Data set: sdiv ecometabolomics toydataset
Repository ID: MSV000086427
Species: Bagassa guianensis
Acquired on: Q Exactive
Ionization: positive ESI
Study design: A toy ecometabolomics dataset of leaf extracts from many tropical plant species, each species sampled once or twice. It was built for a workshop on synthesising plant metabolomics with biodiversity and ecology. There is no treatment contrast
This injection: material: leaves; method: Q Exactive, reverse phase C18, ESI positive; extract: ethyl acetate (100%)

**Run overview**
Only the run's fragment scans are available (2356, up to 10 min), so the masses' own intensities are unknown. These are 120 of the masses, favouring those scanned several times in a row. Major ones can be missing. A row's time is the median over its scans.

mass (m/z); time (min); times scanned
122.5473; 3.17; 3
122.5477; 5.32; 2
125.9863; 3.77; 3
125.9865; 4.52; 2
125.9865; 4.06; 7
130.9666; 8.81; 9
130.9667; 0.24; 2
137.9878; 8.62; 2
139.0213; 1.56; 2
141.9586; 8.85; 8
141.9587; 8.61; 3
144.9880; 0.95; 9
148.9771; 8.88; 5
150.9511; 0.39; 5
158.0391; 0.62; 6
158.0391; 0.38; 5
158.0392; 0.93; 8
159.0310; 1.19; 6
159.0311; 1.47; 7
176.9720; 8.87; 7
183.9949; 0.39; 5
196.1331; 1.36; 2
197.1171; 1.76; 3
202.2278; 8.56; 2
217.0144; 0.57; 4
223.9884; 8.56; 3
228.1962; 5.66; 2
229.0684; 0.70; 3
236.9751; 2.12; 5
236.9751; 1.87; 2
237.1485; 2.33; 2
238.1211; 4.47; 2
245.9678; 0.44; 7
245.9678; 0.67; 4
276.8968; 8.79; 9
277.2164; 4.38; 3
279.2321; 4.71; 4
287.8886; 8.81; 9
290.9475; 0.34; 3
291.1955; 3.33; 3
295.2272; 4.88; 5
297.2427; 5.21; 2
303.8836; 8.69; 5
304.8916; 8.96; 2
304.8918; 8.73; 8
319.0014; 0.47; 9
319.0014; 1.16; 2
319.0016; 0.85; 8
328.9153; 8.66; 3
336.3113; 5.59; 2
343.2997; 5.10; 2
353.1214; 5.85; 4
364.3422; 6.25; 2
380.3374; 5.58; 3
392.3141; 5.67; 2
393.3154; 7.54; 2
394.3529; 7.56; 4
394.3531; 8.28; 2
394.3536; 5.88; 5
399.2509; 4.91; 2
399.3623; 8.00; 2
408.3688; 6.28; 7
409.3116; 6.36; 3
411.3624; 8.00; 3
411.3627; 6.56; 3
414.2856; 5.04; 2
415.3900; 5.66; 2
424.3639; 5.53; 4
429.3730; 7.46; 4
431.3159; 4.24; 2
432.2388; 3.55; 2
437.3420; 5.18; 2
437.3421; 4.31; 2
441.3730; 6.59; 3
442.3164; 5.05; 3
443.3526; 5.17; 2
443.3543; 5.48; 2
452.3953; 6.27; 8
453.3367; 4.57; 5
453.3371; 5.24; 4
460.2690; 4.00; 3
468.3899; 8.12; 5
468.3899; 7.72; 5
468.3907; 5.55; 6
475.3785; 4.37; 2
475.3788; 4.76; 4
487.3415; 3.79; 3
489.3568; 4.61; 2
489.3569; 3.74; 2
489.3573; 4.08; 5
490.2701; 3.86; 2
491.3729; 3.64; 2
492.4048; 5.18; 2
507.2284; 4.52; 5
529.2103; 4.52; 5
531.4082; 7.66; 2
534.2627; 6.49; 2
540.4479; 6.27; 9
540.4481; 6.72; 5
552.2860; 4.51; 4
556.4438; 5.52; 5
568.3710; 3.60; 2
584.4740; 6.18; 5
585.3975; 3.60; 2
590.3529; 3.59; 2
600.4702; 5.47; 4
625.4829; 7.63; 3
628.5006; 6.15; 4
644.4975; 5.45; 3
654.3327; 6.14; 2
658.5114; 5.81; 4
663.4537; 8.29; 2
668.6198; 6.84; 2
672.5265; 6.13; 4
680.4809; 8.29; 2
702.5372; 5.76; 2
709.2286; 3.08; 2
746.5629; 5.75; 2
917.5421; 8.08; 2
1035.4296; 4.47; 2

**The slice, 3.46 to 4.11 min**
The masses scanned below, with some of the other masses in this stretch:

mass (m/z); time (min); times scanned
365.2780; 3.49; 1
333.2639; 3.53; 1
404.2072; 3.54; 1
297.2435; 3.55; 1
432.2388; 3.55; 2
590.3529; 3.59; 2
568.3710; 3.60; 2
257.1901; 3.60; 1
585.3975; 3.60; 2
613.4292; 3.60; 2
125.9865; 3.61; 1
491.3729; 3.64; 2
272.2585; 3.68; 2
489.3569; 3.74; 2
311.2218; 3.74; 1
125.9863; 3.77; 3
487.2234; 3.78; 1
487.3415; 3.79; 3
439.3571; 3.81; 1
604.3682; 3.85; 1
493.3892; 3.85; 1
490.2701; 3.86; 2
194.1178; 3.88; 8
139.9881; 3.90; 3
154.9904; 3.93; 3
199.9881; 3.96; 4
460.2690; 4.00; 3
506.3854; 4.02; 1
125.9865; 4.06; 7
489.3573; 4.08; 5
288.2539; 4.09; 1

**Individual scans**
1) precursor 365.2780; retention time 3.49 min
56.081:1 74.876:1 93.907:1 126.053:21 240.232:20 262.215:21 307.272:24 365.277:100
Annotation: [M+Na]+ of C19H38N2O3: Lauramidopropyl betaine, CCCCCCCCCCCC(=O)NCCC[N+](C)(C)CC(=O)[O-], or an isomer much like it. Estimated probability 0.94.
Peak assignments:
- 126.053: C4H9NNaO2+
- 262.215: C15H29NNaO+ (loss of C4H9NO2)
- 307.272: C17H36N2NaO+ (loss of C2H2O2)
- 365.277: C19H38N2NaO3+ (precursor)

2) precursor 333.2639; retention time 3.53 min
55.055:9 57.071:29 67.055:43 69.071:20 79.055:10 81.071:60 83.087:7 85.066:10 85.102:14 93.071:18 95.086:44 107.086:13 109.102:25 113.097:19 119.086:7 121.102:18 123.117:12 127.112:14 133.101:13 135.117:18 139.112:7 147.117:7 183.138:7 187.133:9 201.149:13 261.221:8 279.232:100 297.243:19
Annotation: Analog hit: FA 18:1;O2 | [M+H]+ | delta +18.0106 | +H2O. Ion formula C18H37O5+. The link is tentative.
Peak assignments:
- 55.055: C4H7+
- 57.071: C4H9+
- 67.055: C5H7+
- 69.071: C5H9+
- 79.055: C6H7+
- 81.071: C6H9+
- 83.087: C6H11+
- 85.066: C5H9O+
- 85.102: C6H13+
- 93.071: C7H9+
- 95.086: C7H11+
- 107.086: C8H11+
- 109.102: C8H13+
- 113.097: C7H13O+
- 119.086: C9H11+
- 121.102: C9H13+
- 123.117: C9H15+
- 127.112: C8H15O+
- 133.101: C10H13+
- 135.117: C10H15+
- 139.112: C9H15O+
- 147.117: C11H15+
- 183.138: C11H19O2+
- 187.133: C10H19O3+ (loss of C8H18O2)
- 279.232: C18H31O2+ (loss of 3 H2O)
- 297.243: C18H33O3+ (loss of 2 H2O)

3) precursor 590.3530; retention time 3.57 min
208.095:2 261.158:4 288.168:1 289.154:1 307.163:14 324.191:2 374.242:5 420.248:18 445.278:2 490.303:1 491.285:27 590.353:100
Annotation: Ion C28H49N5NaO7+, likely [M+Na]+ of C28H49N5O7; structure open. Estimated probability 0.73.
Peak assignments:
- 208.095: C9H15NNaO3+
- 324.191: C14H27N3NaO4+
- 491.285: C23H40N4NaO6+ (loss of C5H9NO)
- 590.353: C28H49N5NaO7+ (precursor)

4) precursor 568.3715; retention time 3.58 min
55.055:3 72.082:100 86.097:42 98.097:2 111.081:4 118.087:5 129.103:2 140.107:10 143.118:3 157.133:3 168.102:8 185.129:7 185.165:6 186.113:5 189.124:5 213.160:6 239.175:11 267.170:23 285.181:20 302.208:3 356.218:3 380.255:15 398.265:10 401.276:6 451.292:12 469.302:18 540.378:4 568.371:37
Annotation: Elutes with scan 3, and together they fit one molecule, C28H49N5O7, as [M+Na]+ there and [M+H]+ here. Tentatively CCCCC1CC(=O)NCC(=O)NC(C(C)C)C(=O)NC(CC(C)C)C(=O)NC(C)C(=O)NC(C(C)C)C(=O)O1 or a related isomer (C28H49N5O7, [M+H]+). Estimated probability 0.51.
Peak assignments:
- 72.082: C4H10N+
- 86.097: C5H12N+
- 118.087: C5H12NO2+
- 140.107: C8H14NO+
- 168.102: C9H14NO2+
- 185.129: C9H17N2O2+
- 185.165: C10H21N2O+
- 186.113: C9H16NO3+
- 189.124: C8H17N2O3+
- 213.160: C11H21N2O2+
- 239.175: C13H23N2O2+
- 267.170: C14H23N2O3+
- 380.255: C20H34N3O4+ (loss of C8H16N2O3)
- 398.265: C20H36N3O5+ (loss of C8H14N2O2)
- 401.276: C19H37N4O5+ (loss of C9H13NO2)
- 451.292: C23H39N4O5+ (loss of C5H11NO2)
- 469.302: C23H41N4O6+ (loss of C5H9NO)
- 568.371: C28H50N5O7+ (precursor)

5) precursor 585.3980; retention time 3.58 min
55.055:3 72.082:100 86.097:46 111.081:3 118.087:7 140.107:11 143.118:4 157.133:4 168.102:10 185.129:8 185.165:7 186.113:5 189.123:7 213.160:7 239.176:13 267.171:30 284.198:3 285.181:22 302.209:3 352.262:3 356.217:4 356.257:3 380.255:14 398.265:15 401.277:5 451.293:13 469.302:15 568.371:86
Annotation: Elutes with scan 4, and the two masses fit one molecule, C28H49N5O7, as [M+H]+ there and [M+NH4]+ here. Tentatively CCCCC1CC(=O)NCC(=O)NC(C(C)C)C(=O)NC(CC(C)C)C(=O)NC(C)C(=O)NC(C(C)C)C(=O)O1 or a related isomer (C28H49N5O7, [M+NH4]+). Estimated probability 0.51.
Peak assignments:
- 72.082: C4H10N+
- 86.097: C5H12N+
- 118.087: C5H12NO2+
- 140.107: C8H14NO+
- 143.118: C7H15N2O+
- 168.102: C9H14NO2+
- 185.129: C9H17N2O2+
- 185.165: C10H21N2O+
- 186.113: C9H16NO3+
- 189.123: C8H17N2O3+
- 213.160: C11H21N2O2+
- 239.176: C13H23N2O2+
- 267.171: C14H23N2O3+
- 285.181: C14H25N2O4+
- 380.255: C20H34N3O4+
- 401.277: C19H37N4O5+ (loss of C9H16N2O2)
- 451.293: C23H39N4O5+ (loss of C5H14N2O2)
- 568.371: C28H50N5O7+ (loss of NH3)

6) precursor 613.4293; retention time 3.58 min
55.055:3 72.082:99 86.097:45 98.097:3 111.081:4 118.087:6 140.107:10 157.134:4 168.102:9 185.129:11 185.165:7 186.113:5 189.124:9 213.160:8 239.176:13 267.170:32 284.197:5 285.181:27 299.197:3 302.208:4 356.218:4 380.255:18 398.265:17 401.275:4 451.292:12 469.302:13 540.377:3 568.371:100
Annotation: Tentatively Isariin B, CCCCCCC1CC(=O)NCC(=O)NC(C(C)C)C(=O)NC(CC(C)C)C(=O)NC(C)C(=O)NC(C(C)C)C(=O)O1 or a related isomer (C30H53N5O7, [M+NH4]+). Estimated probability 0.51.
Ranked candidates for C30H53N5O7 [M+NH4]+:
- 9% Isariin B, CCCCCCC1CC(=O)NCC(=O)NC(C(C)C)C(=O)NC(CC(C)C)C(=O)NC(C)C(=O)NC(C(C)C)C(=O)O1
- 4% CCCCC(C)C1CC(=O)NCC(=O)NC(C(C)C)C(=O)NC(CC(C)C)C(=O)NC(C)C(=O)NC(C(C)C)C(=O)O1
- 87% something else
Peak assignments:
- 72.082: C4H10N+
- 86.097: C5H12N+
- 111.081: C7H11O+
- 118.087: C5H12NO2+
- 140.107: C8H14NO+
- 168.102: C9H14NO2+
- 185.129: C9H17N2O2+
- 185.165: C10H21N2O+
- 186.113: C9H16NO3+
- 189.124: C8H17N2O3+
- 213.160: C11H21N2O2+
- 239.176: C13H23N2O2+
- 267.170: C14H23N2O3+
- 284.197: C14H26N3O3+
- 285.181: C14H25N2O4+
- 380.255: C20H34N3O4+
- 401.275: C14H37N6O7+
- 451.292: C23H39N4O5+ (loss of C7H18N2O2)
- 469.302: C23H41N4O6+ (loss of C7H16N2O)
- 568.371: C28H50N5O7+ (loss of C2H7N)

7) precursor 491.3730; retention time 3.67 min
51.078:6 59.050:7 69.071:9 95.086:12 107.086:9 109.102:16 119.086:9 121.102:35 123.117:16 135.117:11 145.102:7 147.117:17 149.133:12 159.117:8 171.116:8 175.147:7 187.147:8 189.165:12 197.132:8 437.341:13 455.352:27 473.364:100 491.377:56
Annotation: Ion formula C30H51O5+; adduct and structure open. Estimated probability 1.00.
Peak assignments:
- 59.050: C3H7O+
- 69.071: C5H9+
- 95.086: C7H11+
- 107.086: C8H11+
- 109.102: C8H13+
- 119.086: C9H11+
- 121.102: C9H13+
- 123.117: C9H15+
- 135.117: C10H15+
- 145.102: C11H13+
- 147.117: C11H15+
- 149.133: C11H17+
- 159.117: C12H15+
- 189.165: C14H21+
- 437.341: C30H45O2+ (loss of 3 H2O)
- 473.364: C30H49O4+ (loss of H2O)
- 491.377: C30H51O5+ (precursor)

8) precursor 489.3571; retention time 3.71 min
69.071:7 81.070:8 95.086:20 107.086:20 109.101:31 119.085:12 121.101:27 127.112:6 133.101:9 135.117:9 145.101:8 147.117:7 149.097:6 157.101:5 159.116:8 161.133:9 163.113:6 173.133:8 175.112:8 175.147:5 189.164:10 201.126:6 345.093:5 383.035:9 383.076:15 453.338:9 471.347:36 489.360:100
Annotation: Ion formula C30H49O5+; adduct and structure open. Estimated probability 0.99.
Peak assignments:
- 69.071: C5H9+
- 81.070: C6H9+
- 95.086: C7H11+
- 107.086: C8H11+
- 109.101: C8H13+
- 119.085: C9H11+
- 121.101: C9H13+
- 127.112: C8H15O+
- 133.101: C10H13+
- 135.117: C10H15+
- 145.101: C11H13+
- 147.117: C11H15+
- 149.097: C10H13O+
- 161.133: C12H17+
- 163.113: C11H15O+
- 173.133: C13H17+
- 175.112: C12H15O+
- 189.164: C14H21+
- 453.338: C30H45O3+ (loss of 2 H2O)
- 471.347: C30H47O4+ (loss of H2O)
- 489.360: C30H49O5+ (precursor)

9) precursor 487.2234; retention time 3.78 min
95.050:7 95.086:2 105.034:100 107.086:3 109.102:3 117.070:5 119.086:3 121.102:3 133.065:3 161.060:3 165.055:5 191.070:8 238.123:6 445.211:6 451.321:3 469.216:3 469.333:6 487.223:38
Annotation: Ion C29H31N2O5+, likely [M+H]+ of C29H30N2O5; structure open. Estimated probability 0.95.
Ranked candidates for C29H30N2O5 [M+H]+:
- 45% Chrysosporazine D, COc1cc(CC2CN(C(C)=O)C(Cc3ccccc3)CN2C(=O)c2ccccc2)cc2c1OCO2
- 21% Chrysosporazine U, COc1cc(CC2CN(C(=O)c3ccccc3)C(Cc3ccccc3)CN2C(C)=O)cc2c1OCO2
- 34% something else
Peak assignments:
- 95.050: C6H7O+
- 105.034: C7H5O+
- 117.070: C9H9+
- 165.055: C9H9O3+
- 191.070: C11H11O3+
- 238.123: C16H16NO+
- 487.223: C29H31N2O5+ (precursor)

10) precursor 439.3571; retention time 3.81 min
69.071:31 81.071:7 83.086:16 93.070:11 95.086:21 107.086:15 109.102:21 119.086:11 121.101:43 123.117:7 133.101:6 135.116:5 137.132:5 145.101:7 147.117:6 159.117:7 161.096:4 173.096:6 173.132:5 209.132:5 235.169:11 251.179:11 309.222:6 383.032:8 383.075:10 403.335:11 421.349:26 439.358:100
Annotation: Ion formula C30H47O2+; adduct and structure open. Estimated probability 1.00.
Peak assignments:
- 69.071: C5H9+
- 81.071: C6H9+
- 83.086: C6H11+
- 93.070: C7H9+
- 95.086: C7H11+
- 107.086: C8H11+
- 109.102: C8H13+
- 119.086: C9H11+
- 121.101: C9H13+
- 123.117: C9H15+
- 133.101: C10H13+
- 145.101: C11H13+
- 147.117: C11H15+
- 159.117: C12H15+
- 161.096: C11H13O+
- 173.096: C12H13O+
- 251.179: C19H23+ (loss of C11H24O2)
- 309.222: C22H29O+ (loss of C8H18O)
- 421.349: C30H45O+ (loss of H2O)
- 439.358: C30H47O2+ (precursor)

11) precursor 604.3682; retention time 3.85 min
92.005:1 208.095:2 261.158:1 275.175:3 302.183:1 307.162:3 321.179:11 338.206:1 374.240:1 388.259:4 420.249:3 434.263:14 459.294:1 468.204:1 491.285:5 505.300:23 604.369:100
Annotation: Ion formula probably C29H51N5NaO7+. Estimated probability 0.74.
Peak assignments:
- 208.095: C9H15NNaO3+
- 275.175: C14H24N2NaO2+
- 307.162: C11H23N4O6+
- 388.259: C20H35N3NaO3+
- 491.285: C23H40N4NaO6+ (loss of C6H11NO)
- 505.300: C24H42N4NaO6+ (loss of C5H9NO)
- 604.369: C29H51N5NaO7+ (precursor)

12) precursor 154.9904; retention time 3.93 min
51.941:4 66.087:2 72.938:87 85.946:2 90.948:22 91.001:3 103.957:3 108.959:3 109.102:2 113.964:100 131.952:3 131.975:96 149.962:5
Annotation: Reads as inorganic or metal-containing ion. Estimated probability 0.80.

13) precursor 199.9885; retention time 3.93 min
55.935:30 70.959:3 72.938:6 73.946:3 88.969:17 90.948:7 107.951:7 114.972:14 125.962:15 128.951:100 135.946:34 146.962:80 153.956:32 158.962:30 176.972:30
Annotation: Reads as inorganic or metal-containing ion. Estimated probability 0.80.

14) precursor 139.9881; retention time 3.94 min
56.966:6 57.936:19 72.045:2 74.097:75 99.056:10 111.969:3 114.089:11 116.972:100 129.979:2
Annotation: Reads as inorganic or metal-containing ion. This scan alone may not settle the call. Estimated probability 0.78.

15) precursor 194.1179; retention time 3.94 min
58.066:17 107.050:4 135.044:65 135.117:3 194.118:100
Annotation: Ion C11H16NO2+, likely [M]+ of C11H16NO2; structure open. Estimated probability 0.88.
Ranked candidates for C11H16NO2 [M]+:
- 57% (4-carboxyphenyl)methyl-trimethylazanium, C[N+](C)(C)Cc1ccc(C(=O)O)cc1
- 6% (3-carboxyphenyl)methyl-trimethylazanium, C[N+](C)(C)Cc1cccc(C(=O)O)c1
- 37% something else
Peak assignments:
- 58.066: C3H8N+ (loss of C8H8O2)
- 107.050: C7H7O+ (loss of C4H9NO)
- 135.044: C8H7O2+ (loss of C3H9N)
- 135.117: C10H15+ (loss of CHNO2)
- 194.118: C11H16NO2+ (precursor)

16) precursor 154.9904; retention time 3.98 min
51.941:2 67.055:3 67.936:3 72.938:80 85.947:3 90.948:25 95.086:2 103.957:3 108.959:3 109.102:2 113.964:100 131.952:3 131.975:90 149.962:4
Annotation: Reads as inorganic or metal-containing ion. Estimated probability 0.80.

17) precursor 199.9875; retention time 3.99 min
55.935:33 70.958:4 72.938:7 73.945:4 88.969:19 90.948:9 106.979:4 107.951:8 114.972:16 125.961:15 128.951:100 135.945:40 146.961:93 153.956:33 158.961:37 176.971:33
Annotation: Reads as inorganic or metal-containing ion. Estimated probability 0.80.

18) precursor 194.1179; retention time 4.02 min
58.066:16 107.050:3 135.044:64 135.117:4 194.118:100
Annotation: Ion C11H16NO2+, likely [M]+ of C11H16NO2; structure open. Estimated probability 0.88.
Ranked candidates for C11H16NO2 [M]+:
- 57% (4-carboxyphenyl)methyl-trimethylazanium, C[N+](C)(C)Cc1ccc(C(=O)O)cc1
- 6% (3-carboxyphenyl)methyl-trimethylazanium, C[N+](C)(C)Cc1cccc(C(=O)O)c1
- 37% something else
Peak assignments:
- 58.066: C3H8N+ (loss of C8H8O2)
- 107.050: C7H7O+ (loss of C4H9NO)
- 135.044: C8H7O2+ (loss of C3H9N)
- 135.117: C10H15+ (loss of CHNO2)
- 194.118: C11H16NO2+ (precursor)

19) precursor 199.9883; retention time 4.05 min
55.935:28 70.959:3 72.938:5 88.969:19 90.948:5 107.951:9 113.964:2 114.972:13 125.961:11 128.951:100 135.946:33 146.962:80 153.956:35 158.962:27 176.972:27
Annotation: Reads as inorganic or metal-containing ion. Estimated probability 0.80.

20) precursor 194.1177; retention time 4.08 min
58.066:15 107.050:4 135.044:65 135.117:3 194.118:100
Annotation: Ion C11H16NO2+, likely [M]+ of C11H16NO2; structure open. Estimated probability 0.88.
Ranked candidates for C11H16NO2 [M]+:
- 57% (4-carboxyphenyl)methyl-trimethylazanium, C[N+](C)(C)Cc1ccc(C(=O)O)cc1
- 6% (3-carboxyphenyl)methyl-trimethylazanium, C[N+](C)(C)Cc1cccc(C(=O)O)c1
- 37% something else
Peak assignments:
- 58.066: C3H8N+ (loss of C8H8O2)
- 107.050: C7H7O+ (loss of C4H9NO)
- 135.044: C8H7O2+ (loss of C3H9N)
- 135.117: C10H15+ (loss of CHNO2)
- 194.118: C11H16NO2+ (precursor)

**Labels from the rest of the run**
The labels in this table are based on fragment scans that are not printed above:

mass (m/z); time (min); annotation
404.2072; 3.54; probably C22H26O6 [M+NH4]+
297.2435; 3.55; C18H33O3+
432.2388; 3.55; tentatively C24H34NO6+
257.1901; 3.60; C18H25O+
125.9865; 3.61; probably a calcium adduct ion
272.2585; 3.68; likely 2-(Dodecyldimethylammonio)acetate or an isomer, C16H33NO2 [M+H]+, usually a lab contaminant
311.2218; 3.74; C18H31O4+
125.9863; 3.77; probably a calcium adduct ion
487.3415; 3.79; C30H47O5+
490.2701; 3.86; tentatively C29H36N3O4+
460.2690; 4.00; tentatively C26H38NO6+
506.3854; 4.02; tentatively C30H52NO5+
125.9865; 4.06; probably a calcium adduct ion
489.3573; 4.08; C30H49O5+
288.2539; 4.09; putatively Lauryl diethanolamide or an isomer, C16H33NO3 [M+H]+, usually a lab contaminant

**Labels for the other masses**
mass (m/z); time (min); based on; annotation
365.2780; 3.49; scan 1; Lauramidopropyl betaine or an isomer, C19H38N2O3 [M+Na]+, usually a lab contaminant
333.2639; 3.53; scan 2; C18H37O5+
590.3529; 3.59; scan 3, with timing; probably [M+Na]+ of the molecule that gives 568.3710 (C28H49N5O7)
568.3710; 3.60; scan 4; tentatively CCCCC1CC(=O)NCC(=O)NC(C(C)C)C(=O)NC(CC(C)C)C(=O)NC(C)C(=O)NC(C(C)C)C(=O)O1 or an isomer, C28H49N5O7 [M+H]+
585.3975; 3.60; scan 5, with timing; probably [M+NH4]+ of the molecule that gives 568.3710 (C28H49N5O7)
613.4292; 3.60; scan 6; tentatively Isariin B or an isomer, C30H53N5O7 [M+NH4]+
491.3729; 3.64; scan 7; C30H51O5+
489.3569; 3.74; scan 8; C30H49O5+
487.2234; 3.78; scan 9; probably C29H30N2O5 [M+H]+
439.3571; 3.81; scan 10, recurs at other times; C30H47O2+ (perhaps background, or a peak's tail)
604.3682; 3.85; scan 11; tentatively C29H51N5NaO7+
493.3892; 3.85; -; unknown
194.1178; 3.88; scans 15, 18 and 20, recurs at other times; probably C11H16NO2 [M]+ (perhaps background, or a peak's tail)
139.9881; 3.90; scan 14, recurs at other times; probably an inorganic or metal-containing ion (perhaps background, or a peak's tail)
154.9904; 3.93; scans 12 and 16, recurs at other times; probably an inorganic or metal-containing ion (perhaps background, or a peak's tail)
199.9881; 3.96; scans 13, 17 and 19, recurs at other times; probably an inorganic or metal-containing ion (perhaps background, or a peak's tail)

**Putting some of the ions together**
- At 3.60 min, 3 masses probably come from one molecule, tentatively CCCCC1CC(=O)NCC(=O)NC(C(C)C)C(=O)NC(CC(C)C)C(=O)NC(C)C(=O)NC(C(C)C)C(=O)O1 or an isomer (C28H49N5O7): 568.3710 [M+H]+, 590.3529 [M+Na]+ and 585.3975 [M+NH4]+.